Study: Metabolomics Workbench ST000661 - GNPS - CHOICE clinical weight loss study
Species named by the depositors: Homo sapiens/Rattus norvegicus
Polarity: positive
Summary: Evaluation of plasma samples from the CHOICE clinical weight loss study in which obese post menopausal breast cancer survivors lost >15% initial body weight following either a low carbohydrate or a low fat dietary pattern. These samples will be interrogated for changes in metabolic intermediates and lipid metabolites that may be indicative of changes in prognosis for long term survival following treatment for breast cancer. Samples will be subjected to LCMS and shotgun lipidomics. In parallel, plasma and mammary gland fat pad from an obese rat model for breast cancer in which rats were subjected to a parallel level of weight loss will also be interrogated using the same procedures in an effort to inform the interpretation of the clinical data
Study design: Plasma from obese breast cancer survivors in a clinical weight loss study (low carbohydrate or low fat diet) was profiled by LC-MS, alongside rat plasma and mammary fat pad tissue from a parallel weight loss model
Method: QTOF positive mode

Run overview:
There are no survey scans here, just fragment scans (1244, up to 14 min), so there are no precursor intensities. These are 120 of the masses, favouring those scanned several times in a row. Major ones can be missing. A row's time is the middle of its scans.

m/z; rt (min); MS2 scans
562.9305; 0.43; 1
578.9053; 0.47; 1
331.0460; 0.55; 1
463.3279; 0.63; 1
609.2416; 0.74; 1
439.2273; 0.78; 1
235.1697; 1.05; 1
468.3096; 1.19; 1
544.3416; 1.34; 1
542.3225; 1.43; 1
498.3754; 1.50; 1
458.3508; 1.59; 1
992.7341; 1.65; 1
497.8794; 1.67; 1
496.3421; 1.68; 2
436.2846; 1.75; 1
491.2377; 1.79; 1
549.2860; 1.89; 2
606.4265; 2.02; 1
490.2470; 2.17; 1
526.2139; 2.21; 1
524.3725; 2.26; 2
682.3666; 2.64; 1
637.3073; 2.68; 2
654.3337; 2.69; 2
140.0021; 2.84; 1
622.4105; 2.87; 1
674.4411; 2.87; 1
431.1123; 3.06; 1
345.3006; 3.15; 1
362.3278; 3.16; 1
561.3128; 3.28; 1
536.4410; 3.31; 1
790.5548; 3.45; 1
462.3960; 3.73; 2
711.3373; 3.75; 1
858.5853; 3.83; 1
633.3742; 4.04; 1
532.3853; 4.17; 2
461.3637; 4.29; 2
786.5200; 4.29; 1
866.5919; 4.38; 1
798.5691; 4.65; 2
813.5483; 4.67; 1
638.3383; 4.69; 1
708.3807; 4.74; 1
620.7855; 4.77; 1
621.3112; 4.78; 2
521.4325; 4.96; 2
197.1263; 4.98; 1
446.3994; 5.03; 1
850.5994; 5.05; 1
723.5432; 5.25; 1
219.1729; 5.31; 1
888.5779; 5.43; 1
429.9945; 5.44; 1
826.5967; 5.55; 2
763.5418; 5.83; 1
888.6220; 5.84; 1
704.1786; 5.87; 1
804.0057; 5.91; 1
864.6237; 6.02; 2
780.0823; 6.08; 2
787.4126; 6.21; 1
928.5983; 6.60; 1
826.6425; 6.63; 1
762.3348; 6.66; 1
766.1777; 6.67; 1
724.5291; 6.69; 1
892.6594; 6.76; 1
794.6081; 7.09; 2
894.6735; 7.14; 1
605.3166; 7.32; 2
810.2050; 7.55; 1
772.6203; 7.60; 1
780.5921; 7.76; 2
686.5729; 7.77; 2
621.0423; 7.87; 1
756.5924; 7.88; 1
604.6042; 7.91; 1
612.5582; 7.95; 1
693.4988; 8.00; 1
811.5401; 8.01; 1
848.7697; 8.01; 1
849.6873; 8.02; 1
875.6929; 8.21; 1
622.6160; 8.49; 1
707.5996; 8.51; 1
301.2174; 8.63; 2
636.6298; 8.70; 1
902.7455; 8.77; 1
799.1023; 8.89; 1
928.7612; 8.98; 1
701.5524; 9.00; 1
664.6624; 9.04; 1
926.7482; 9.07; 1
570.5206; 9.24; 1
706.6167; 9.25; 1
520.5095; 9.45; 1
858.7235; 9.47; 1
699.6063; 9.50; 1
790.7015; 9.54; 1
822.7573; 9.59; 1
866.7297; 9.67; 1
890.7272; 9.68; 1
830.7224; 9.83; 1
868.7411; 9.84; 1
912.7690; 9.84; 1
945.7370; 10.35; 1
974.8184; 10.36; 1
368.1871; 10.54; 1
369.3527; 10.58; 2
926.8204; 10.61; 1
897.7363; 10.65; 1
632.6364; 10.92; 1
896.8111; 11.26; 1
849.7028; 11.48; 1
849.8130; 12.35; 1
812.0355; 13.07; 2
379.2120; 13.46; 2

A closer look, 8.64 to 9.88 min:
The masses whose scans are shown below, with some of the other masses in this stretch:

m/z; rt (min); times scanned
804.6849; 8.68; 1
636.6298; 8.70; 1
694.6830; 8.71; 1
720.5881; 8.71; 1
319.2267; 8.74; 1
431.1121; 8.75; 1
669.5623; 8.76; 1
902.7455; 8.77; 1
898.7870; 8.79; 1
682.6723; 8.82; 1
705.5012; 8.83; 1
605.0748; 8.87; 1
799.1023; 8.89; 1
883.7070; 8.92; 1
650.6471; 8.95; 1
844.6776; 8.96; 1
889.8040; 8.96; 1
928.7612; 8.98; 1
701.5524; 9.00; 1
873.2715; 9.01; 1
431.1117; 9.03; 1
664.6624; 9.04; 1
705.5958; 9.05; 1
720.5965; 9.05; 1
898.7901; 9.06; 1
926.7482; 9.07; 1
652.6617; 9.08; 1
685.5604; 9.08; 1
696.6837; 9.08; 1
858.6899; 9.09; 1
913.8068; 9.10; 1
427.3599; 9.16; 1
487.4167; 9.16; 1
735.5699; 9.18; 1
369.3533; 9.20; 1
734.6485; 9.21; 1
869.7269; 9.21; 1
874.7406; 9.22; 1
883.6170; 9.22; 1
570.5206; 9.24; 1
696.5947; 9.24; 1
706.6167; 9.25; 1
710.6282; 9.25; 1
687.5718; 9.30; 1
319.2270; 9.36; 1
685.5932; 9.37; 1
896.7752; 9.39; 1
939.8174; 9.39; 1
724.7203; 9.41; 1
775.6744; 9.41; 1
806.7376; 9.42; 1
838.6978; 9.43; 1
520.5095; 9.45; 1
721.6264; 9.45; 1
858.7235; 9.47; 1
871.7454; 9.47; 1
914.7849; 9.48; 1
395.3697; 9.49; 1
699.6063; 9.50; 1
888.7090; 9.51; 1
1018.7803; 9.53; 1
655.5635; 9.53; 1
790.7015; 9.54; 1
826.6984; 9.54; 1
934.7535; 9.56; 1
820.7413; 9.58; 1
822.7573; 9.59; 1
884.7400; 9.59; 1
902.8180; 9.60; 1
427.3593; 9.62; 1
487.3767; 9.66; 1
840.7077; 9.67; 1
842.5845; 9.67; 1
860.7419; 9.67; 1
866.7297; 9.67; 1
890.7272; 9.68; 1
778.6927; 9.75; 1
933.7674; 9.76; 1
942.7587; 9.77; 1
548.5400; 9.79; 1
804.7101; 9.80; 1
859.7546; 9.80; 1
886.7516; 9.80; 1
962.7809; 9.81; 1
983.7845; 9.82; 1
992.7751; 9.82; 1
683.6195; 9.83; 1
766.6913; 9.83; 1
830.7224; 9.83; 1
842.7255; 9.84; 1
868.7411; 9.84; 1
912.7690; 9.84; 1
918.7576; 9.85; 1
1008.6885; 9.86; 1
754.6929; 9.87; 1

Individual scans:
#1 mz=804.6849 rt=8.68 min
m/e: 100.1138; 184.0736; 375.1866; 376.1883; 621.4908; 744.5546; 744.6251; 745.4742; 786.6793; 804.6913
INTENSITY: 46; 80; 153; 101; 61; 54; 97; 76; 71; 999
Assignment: [M+H]+ of PC O-38:0, C46H94NO7P (rule-based lipid annotation).
Assigned peaks:
  804.6913: precursor
  786.6793: C46H93NO6P+ (H2O lost)
  744.6251: C43H87NO6P+ (C3H8O lost)
  621.4908: C34H70O7P+
  184.0736: C5H15NO4P+

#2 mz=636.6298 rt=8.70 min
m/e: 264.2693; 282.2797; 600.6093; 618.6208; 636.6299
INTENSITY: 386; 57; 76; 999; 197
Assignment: Cer 18:1;O2/23:0, C41H81NO3, [M+H]+; ceramide by its class-specific fragments.
Assigned peaks:
  636.6299: precursor
  618.6208: C41H80NO2+ (H2O lost)
  600.6093: C41H78NO+ (2 H2O lost)
  282.2797: C18H36NO+
  264.2693: C18H34N+

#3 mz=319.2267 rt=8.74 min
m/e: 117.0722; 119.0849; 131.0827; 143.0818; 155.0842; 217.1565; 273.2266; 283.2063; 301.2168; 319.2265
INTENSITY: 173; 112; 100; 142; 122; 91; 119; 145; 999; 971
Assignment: The ion is C20H31O3+.
Assigned peaks:
  319.2265: precursor
  301.2168: C20H29O2+ (H2O lost)
  283.2063: C20H27O+ (2 H2O lost)
  119.0849: C9H11+

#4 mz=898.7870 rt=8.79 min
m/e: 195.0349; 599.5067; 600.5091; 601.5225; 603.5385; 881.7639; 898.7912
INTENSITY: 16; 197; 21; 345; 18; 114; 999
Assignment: Lipid: TG 54:5 (C57H100O6, [M+NH4]+).
Assigned peaks:
  898.7912: precursor
  881.7639: C57H101O6+ (NH3 lost)
  603.5385: C39H71O4+
  601.5225: C39H69O4+
  599.5067: C39H67O4+

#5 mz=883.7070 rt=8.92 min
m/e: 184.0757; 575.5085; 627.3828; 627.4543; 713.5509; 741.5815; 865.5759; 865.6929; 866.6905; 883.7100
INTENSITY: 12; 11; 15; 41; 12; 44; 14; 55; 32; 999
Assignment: Neutral losses: H2O to 865.6929. Formula: undetermined. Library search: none.

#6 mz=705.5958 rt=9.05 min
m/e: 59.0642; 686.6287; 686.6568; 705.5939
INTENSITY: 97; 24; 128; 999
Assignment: Tentative composition C39H82N2O6P+. A better scan would help confirm this.

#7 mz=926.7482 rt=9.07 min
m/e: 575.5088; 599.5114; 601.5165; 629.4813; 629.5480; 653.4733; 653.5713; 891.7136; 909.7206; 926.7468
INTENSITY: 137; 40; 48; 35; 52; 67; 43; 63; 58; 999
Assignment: Tentative composition C57H100NO8+. Likely class: Glycerolipids. A better scan would help confirm this.
Assigned peaks:
  926.7468: precursor
  909.7206: C57H97O8+ (NH3 lost)
  891.7136: C57H95O7+ (H2O + NH3 lost)
  653.5713: C40H77O6+
  629.4813: C39H65O6+
  575.5088: C40H65NO+•

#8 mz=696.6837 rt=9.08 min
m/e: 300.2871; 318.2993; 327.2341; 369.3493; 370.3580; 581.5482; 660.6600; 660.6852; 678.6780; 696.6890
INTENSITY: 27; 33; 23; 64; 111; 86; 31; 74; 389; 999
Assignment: Tentative composition C44H90NO4+. A better scan would help confirm this.
Assigned peaks:
  696.6890: precursor
  678.6780: C44H88NO3+ (H2O lost)
  318.2993: C18H40NO3+

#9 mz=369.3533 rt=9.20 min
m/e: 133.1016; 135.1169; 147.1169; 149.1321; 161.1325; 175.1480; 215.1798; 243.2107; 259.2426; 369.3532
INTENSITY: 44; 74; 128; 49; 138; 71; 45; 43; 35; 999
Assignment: The ion is C27H45+. Likely class: Steroids and steroid derivatives.
Assigned peaks:
  369.3532: precursor
  259.2426: C19H31+
  243.2107: C18H27+
  215.1798: C16H23+
  175.1480: C13H19+
  161.1325: C12H17+
  149.1321: C11H17+
  147.1169: C11H15+
  135.1169: C10H15+
  133.1016: C10H13+

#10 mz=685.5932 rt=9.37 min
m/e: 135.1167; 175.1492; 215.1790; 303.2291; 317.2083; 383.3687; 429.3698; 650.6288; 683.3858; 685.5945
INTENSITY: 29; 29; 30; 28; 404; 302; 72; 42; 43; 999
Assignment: Tentative composition C48H77O2+.

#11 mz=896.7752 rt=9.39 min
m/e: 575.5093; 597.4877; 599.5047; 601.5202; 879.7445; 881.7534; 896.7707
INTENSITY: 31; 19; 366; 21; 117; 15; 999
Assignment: triacylglycerol; TG 54:6; C57H98O6; [M+NH4]+.
Assigned peaks:
  896.7707: precursor
  879.7445: C57H99O6+ (NH3 lost)
  601.5202: C39H69O4+
  599.5047: C39H67O4+
  597.4877: C39H65O4+

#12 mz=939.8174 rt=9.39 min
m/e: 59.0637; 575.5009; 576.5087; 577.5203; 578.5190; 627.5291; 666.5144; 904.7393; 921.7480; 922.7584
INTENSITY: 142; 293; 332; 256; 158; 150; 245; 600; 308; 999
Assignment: Tentative composition C59H107N2O6+. Another ion of the same compound would help confirm this.

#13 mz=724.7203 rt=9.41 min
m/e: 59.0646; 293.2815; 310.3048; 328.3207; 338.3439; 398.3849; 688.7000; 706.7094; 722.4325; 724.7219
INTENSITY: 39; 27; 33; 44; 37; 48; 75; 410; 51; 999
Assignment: Neutral losses: H2O to 706.7094, 2 H2O to 688.7000. Formula: undetermined. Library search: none.

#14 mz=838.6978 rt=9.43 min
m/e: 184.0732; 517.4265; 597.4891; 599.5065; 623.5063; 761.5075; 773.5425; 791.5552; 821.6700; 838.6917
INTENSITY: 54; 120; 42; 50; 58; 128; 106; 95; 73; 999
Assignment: triacylglycerol; TG 50:7; C53H88O6; [M+NH4]+.
Assigned peaks:
  838.6917: precursor
  821.6700: C53H89O6+ (NH3 lost)
  623.5063: C41H67O4+
  599.5065: C39H67O4+
  597.4891: C39H65O4+
  517.4265: C33H57O4+

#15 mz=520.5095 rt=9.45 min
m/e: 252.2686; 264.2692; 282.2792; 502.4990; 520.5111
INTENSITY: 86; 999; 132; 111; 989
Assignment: Lipid: Cer 18:1;O2/16:0 (C34H67NO3, [M+H-H2O]+).
Assigned peaks:
  520.5111: precursor
  502.4990: C34H64NO+ (H2O lost)
  282.2792: C18H36NO+
  264.2692: C18H34N+
  252.2686: C17H34N+

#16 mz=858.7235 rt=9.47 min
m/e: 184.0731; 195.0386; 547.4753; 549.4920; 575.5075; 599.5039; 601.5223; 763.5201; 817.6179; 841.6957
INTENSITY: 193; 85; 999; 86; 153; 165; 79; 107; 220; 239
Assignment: Tentative composition C53H96NO7+.
Assigned peaks:
  841.6957: C53H93O7+ (NH3 lost)
  601.5223: C39H69O4+
  599.5039: C39H67O4+
  575.5075: C37H67O4+
  547.4753: C35H63O4+

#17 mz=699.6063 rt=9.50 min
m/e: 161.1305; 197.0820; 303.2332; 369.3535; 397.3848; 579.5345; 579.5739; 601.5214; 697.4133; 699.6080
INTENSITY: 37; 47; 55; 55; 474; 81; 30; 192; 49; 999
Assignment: Candidate ion formulas, none certain: C44H79N2O4+, score 0.13. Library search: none.

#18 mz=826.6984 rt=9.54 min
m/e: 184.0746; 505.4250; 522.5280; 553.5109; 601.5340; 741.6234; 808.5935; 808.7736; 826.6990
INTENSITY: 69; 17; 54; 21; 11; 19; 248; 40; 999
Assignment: Tentative composition C52H92NO6+. A better scan would help confirm this.

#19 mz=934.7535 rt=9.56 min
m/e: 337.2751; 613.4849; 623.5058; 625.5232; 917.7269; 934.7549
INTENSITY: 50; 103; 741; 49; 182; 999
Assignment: Likely formula C59H96O7 ([M+NH4]+, ion C59H100NO7+). Likely class: Glycerolipids.
Assigned peaks:
  934.7549: precursor
  917.7269: C59H97O7+ (NH3 lost)
  623.5058: C41H67O4+
  613.4849: C39H65O5+
  337.2751: C21H37O3+

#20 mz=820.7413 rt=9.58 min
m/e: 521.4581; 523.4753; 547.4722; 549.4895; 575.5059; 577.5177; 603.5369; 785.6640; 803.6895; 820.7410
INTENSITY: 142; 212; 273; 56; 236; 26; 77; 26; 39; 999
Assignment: triacylglycerol; TG 48:2; C51H94O6; [M+NH4]+.
Assigned peaks:
  820.7410: precursor
  603.5369: C39H71O4+
  577.5177: C37H69O4+
  575.5059: C37H67O4+
  549.4895: C35H65O4+
  547.4722: C35H63O4+
  523.4753: C33H63O4+
  521.4581: C33H61O4+

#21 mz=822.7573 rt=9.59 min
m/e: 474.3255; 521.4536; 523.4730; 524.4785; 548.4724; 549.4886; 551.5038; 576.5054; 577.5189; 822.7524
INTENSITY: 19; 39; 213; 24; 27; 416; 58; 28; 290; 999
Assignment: Level 3: TG 48:1 | C51H96O6 | [M+NH4]+. Only the total of carbons and double bonds is known.
Assigned peaks:
  822.7524: precursor
  577.5189: C37H69O4+
  551.5038: C35H67O4+
  549.4886: C35H65O4+
  523.4730: C33H63O4+

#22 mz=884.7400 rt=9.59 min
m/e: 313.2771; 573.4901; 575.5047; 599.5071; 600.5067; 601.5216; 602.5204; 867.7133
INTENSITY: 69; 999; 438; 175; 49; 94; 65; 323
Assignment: Tentative composition C55H98NO7+.
Assigned peaks:
  867.7133: C55H95O7+ (NH3 lost)
  601.5216: C39H69O4+
  599.5071: C39H67O4+
  575.5047: C37H67O4+
  573.4901: C37H65O4+

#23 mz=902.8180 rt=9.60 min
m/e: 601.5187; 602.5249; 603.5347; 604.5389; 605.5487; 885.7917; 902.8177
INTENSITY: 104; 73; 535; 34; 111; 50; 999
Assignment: Lipid: TG 54:3 (C57H104O6, [M+NH4]+).
Assigned peaks:
  902.8177: precursor
  885.7917: C57H105O6+ (NH3 lost)
  605.5487: C39H73O4+
  603.5347: C39H71O4+
  602.5249: C39H70O4+•
  601.5187: C39H69O4+

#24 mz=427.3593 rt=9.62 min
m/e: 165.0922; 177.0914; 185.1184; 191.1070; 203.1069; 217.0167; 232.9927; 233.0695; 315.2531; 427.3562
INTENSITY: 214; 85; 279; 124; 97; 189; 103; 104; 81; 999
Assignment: The ion is C29H47O2+. A better scan would help confirm this.

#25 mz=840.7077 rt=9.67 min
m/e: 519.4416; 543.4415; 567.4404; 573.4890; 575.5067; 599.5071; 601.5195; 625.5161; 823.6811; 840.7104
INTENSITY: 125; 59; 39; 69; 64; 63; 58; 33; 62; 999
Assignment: Level 3: TG 50:6 | C53H90O6 | [M+NH4]+.
Assigned peaks:
  840.7104: precursor
  823.6811: C53H91O6+ (NH3 lost)
  601.5195: C39H69O4+
  599.5071: C39H67O4+
  575.5067: C37H67O4+
  573.4890: C37H65O4+
  567.4404: C37H59O4+
  543.4415: C35H59O4+
  519.4416: C33H59O4+

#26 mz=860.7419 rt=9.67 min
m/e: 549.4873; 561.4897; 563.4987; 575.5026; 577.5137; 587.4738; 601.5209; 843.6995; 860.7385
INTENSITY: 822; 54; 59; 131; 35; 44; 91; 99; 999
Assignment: Tentative composition C53H98NO7+.
Assigned peaks:
  860.7385: precursor
  601.5209: C39H69O4+
  575.5026: C37H67O4+
  561.4897: C36H65O4+
  549.4873: C35H65O4+

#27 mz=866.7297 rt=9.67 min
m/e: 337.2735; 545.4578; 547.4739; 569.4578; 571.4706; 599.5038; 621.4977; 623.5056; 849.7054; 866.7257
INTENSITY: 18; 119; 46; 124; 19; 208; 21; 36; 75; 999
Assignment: Level 3: TG 52:7 | C55H92O6 | [M+NH4]+.
Assigned peaks:
  866.7257: precursor
  623.5056: C41H67O4+
  621.4977: C37H67NO6+•
  599.5038: C39H67O4+
  571.4706: C37H63O4+
  569.4578: C37H61O4+
  547.4739: C35H63O4+
  545.4578: C35H61O4+
  337.2735: C21H37O3+

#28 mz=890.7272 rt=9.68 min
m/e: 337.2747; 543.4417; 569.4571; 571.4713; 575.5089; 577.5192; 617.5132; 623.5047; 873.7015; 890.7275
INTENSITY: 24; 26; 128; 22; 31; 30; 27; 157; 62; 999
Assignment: Tentative composition C57H96NO6+.
Assigned peaks:
  890.7275: precursor
  873.7015: C57H93O6+ (NH3 lost)
  623.5047: C41H67O4+
  617.5132: C39H69O5+
  577.5192: C37H69O4+
  575.5089: C40H65NO+•
  571.4713: C37H63O4+
  569.4571: C37H61O4+
  543.4417: C35H59O4+
  337.2747: C21H37O3+

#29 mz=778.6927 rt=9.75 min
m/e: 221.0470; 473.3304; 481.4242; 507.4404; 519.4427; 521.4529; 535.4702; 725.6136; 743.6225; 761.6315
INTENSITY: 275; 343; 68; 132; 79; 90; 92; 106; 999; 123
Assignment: The ion is C48H92NO6+. A better scan would help confirm this.

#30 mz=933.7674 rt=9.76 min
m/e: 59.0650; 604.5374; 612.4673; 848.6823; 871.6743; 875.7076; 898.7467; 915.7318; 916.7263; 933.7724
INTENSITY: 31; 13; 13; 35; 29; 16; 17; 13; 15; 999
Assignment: Tentative composition C59H101N2O6+. Another ion of the same compound would help confirm this.

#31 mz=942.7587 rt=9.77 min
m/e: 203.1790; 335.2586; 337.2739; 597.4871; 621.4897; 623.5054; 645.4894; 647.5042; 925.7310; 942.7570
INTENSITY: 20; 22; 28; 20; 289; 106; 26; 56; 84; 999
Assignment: Level 3: TG 58:11 | C61H96O6 | [M+NH4]+.
Assigned peaks:
  942.7570: precursor
  925.7310: C61H97O6+ (NH3 lost)
  647.5042: C43H67O4+
  645.4894: C43H65O4+
  623.5054: C41H67O4+
  621.4897: C41H65O4+
  597.4871: C39H65O4+
  337.2739: C21H37O3+
  335.2586: C21H35O3+
  203.1790: C15H23+

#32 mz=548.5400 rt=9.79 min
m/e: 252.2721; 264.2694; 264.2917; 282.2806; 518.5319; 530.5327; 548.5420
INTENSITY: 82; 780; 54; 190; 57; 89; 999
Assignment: Lipid: Cer 18:1;O2/18:0 (C36H71NO3, [M+H-H2O]+).
Assigned peaks:
  548.5420: precursor
  530.5327: C36H68NO+ (H2O lost)
  518.5319: C35H68NO+ (CH2O lost)
  282.2806: C18H36NO+
  264.2694: C18H34N+

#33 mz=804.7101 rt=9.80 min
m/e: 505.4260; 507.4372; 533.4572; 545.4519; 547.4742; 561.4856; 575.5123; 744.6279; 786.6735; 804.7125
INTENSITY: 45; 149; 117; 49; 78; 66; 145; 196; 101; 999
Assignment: The ion is C50H94NO6+. Likely class: Glycerolipids. A better scan would help confirm this.
Assigned peaks:
  804.7125: precursor
  786.6735: C50H90O6+•
  744.6279: C47H84O6+•
  547.4742: C35H63O4+
  533.4572: C34H61O4+
  505.4260: C32H57O4+

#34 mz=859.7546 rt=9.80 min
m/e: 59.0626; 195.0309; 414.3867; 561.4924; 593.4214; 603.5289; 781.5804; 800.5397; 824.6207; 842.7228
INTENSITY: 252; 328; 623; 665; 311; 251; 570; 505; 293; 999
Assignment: Tentative composition C53H99N2O6+. Another ion of the same compound would help confirm this.
Assigned peaks:
  842.7228: C53H96NO6+ (NH3 lost)
  603.5289: C34H71N2O6+
  561.4924: C36H65O4+
  414.3867: C29H50O+•

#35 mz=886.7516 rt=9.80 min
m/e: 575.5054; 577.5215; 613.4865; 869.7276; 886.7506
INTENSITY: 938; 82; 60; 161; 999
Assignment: Tentative composition C55H100NO7+.
Assigned peaks:
  886.7506: precursor
  869.7276: C55H97O7+ (NH3 lost)
  613.4865: C39H65O5+
  577.5215: C37H69O4+
  575.5054: C37H67O4+

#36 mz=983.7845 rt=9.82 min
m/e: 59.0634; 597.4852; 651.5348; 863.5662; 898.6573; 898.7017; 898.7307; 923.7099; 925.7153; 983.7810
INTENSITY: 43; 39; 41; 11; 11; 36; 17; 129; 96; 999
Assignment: Tentative composition C63H103N2O6+. Another ion of the same compound would help confirm this.
Assigned peaks:
  983.7810: precursor
  925.7153: C60H95NO6+•
  923.7099: C61H95O6+ (C2H8N2 lost)
  898.7307: C59H96NO5+ (C4H7NO lost)
  597.4852: C34H65N2O6+

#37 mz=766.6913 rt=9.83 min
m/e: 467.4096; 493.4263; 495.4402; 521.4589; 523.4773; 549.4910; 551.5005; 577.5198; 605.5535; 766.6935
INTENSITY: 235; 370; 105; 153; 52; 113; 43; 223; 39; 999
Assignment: [M+NH4]+ of TG 44:1, C47H88O6 (rule-based lipid annotation).
Assigned peaks:
  766.6935: precursor
  605.5535: C39H73O4+
  577.5198: C37H69O4+
  549.4910: C35H65O4+
  521.4589: C33H61O4+
  495.4402: C31H59O4+
  493.4263: C31H57O4+
  467.4096: C29H55O4+

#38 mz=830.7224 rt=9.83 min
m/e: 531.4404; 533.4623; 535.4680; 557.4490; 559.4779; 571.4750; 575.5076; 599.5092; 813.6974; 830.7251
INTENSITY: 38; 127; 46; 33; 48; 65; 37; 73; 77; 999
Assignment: The ion is C52H96NO6+. A better scan would help confirm this.

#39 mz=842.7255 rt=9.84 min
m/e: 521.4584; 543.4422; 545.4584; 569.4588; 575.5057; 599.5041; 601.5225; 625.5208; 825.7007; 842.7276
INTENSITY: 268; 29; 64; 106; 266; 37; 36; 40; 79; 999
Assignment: Lipid: TG 50:5 (C53H92O6, [M+NH4]+).
Assigned peaks:
  842.7276: precursor
  825.7007: C53H93O6+ (NH3 lost)
  625.5208: C41H69O4+
  601.5225: C39H69O4+
  599.5041: C39H67O4+
  575.5057: C37H67O4+
  569.4588: C37H61O4+
  545.4584: C35H61O4+
  543.4422: C35H59O4+
  521.4584: C33H61O4+

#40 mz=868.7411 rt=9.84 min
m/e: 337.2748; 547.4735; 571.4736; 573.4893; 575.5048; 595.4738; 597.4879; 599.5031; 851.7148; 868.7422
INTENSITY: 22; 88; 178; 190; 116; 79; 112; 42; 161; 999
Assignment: Lipid: TG 52:6 (C55H94O6, [M+NH4]+).
Assigned peaks:
  868.7422: precursor
  851.7148: C55H95O6+ (NH3 lost)
  599.5031: C39H67O4+
  597.4879: C39H65O4+
  595.4738: C39H63O4+
  575.5048: C37H67O4+
  573.4893: C37H65O4+
  571.4736: C37H63O4+
  547.4735: C35H63O4+
  337.2748: C21H37O3+

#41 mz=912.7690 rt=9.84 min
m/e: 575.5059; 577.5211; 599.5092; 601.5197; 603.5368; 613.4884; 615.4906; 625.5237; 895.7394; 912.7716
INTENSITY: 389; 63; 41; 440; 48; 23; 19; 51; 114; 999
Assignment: Tentative composition C57H102NO7+.
Assigned peaks:
  912.7716: precursor
  895.7394: C57H99O7+ (NH3 lost)
  625.5237: C41H69O4+
  603.5368: C39H71O4+
  601.5197: C39H69O4+
  577.5211: C37H69O4+
  575.5059: C37H67O4+

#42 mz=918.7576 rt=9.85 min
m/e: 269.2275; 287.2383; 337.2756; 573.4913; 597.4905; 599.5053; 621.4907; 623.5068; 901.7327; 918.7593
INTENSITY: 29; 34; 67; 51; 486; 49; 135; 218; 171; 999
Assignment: [M+NH4]+ of TG 56:9, C59H96O6 (rule-based lipid annotation).
Assigned peaks:
  918.7593: precursor
  901.7327: C59H97O6+ (NH3 lost)
  623.5068: C41H67O4+
  621.4907: C41H65O4+
  599.5053: C39H67O4+
  597.4905: C39H65O4+
  573.4913: C37H65O4+
  337.2756: C21H37O3+
  287.2383: C20H31O+
  269.2275: C20H29+

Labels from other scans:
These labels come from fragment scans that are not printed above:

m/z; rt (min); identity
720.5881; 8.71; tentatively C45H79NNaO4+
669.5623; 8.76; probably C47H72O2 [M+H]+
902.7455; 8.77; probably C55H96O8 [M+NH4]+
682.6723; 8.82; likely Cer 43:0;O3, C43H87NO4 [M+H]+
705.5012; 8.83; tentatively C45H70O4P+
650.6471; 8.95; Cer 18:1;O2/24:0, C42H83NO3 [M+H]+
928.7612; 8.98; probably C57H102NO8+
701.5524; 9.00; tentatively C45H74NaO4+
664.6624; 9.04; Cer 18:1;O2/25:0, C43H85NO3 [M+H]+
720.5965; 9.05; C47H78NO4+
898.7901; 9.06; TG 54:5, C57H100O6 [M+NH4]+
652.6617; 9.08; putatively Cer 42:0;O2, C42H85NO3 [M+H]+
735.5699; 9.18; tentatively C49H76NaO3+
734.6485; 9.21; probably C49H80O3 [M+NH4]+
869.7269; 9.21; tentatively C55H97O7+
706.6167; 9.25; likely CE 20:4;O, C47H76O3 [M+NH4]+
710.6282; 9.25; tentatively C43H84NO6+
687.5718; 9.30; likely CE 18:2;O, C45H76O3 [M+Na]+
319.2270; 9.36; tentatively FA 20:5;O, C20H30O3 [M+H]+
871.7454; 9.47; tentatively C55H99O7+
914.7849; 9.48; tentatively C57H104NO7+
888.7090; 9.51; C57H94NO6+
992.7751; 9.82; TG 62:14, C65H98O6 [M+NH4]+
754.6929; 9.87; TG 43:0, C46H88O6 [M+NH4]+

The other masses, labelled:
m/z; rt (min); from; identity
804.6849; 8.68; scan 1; PC O-38:0, C46H94NO7P [M+H]+
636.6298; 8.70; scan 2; Cer 18:1;O2/23:0, C41H81NO3 [M+H]+
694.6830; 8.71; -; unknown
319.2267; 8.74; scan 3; C20H31O3+
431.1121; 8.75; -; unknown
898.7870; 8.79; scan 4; TG 54:5, C57H100O6 [M+NH4]+
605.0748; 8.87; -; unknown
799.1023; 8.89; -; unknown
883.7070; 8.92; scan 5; unknown
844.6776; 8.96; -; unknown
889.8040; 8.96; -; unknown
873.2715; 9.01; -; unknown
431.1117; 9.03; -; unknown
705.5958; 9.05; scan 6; tentatively C39H82N2O6P+
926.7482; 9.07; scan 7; tentatively C57H100NO8+
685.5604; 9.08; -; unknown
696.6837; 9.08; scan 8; tentatively C44H90NO4+
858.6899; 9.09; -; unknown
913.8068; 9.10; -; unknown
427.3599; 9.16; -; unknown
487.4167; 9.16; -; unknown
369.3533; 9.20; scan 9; C27H45+
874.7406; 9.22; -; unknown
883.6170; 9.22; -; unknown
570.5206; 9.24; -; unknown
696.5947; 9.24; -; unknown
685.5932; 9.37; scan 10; tentatively C48H77O2+
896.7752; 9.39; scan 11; TG 54:6, C57H98O6 [M+NH4]+
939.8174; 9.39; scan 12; tentatively C59H107N2O6+
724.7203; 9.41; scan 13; unknown
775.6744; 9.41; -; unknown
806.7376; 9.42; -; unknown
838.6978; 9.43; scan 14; TG 50:7, C53H88O6 [M+NH4]+
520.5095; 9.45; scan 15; Cer 18:1;O2/16:0, C34H67NO3 [M+H-H2O]+
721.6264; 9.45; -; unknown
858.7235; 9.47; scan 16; tentatively C53H96NO7+
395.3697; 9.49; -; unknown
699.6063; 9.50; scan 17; unknown
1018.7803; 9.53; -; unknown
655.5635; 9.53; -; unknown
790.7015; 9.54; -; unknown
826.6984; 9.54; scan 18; tentatively C52H92NO6+
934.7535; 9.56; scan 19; probably C59H96O7 [M+NH4]+
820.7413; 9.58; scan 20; TG 48:2, C51H94O6 [M+NH4]+
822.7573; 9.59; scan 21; TG 48:1, C51H96O6 [M+NH4]+
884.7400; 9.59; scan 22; tentatively C55H98NO7+
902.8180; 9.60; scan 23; TG 54:3, C57H104O6 [M+NH4]+
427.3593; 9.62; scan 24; probably C29H47O2+
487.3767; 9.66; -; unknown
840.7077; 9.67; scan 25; TG 50:6, C53H90O6 [M+NH4]+
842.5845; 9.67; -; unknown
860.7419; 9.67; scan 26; tentatively C53H98NO7+
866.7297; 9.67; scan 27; TG 52:7, C55H92O6 [M+NH4]+
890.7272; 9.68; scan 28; tentatively C57H96NO6+
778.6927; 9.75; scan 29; probably C48H92NO6+
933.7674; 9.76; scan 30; tentatively C59H101N2O6+
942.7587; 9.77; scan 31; TG 58:11, C61H96O6 [M+NH4]+
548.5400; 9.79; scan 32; Cer 18:1;O2/18:0, C36H71NO3 [M+H-H2O]+
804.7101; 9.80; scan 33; probably C50H94NO6+
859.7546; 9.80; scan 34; tentatively C53H99N2O6+
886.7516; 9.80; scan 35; tentatively C55H100NO7+
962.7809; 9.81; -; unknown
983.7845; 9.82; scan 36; tentatively C63H103N2O6+
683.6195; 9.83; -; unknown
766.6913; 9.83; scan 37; TG 44:1, C47H88O6 [M+NH4]+
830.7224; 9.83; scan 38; probably C52H96NO6+
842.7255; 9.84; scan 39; TG 50:5, C53H92O6 [M+NH4]+
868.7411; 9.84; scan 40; TG 52:6, C55H94O6 [M+NH4]+
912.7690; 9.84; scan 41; tentatively C57H102NO7+
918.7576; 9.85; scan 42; TG 56:9, C59H96O6 [M+NH4]+
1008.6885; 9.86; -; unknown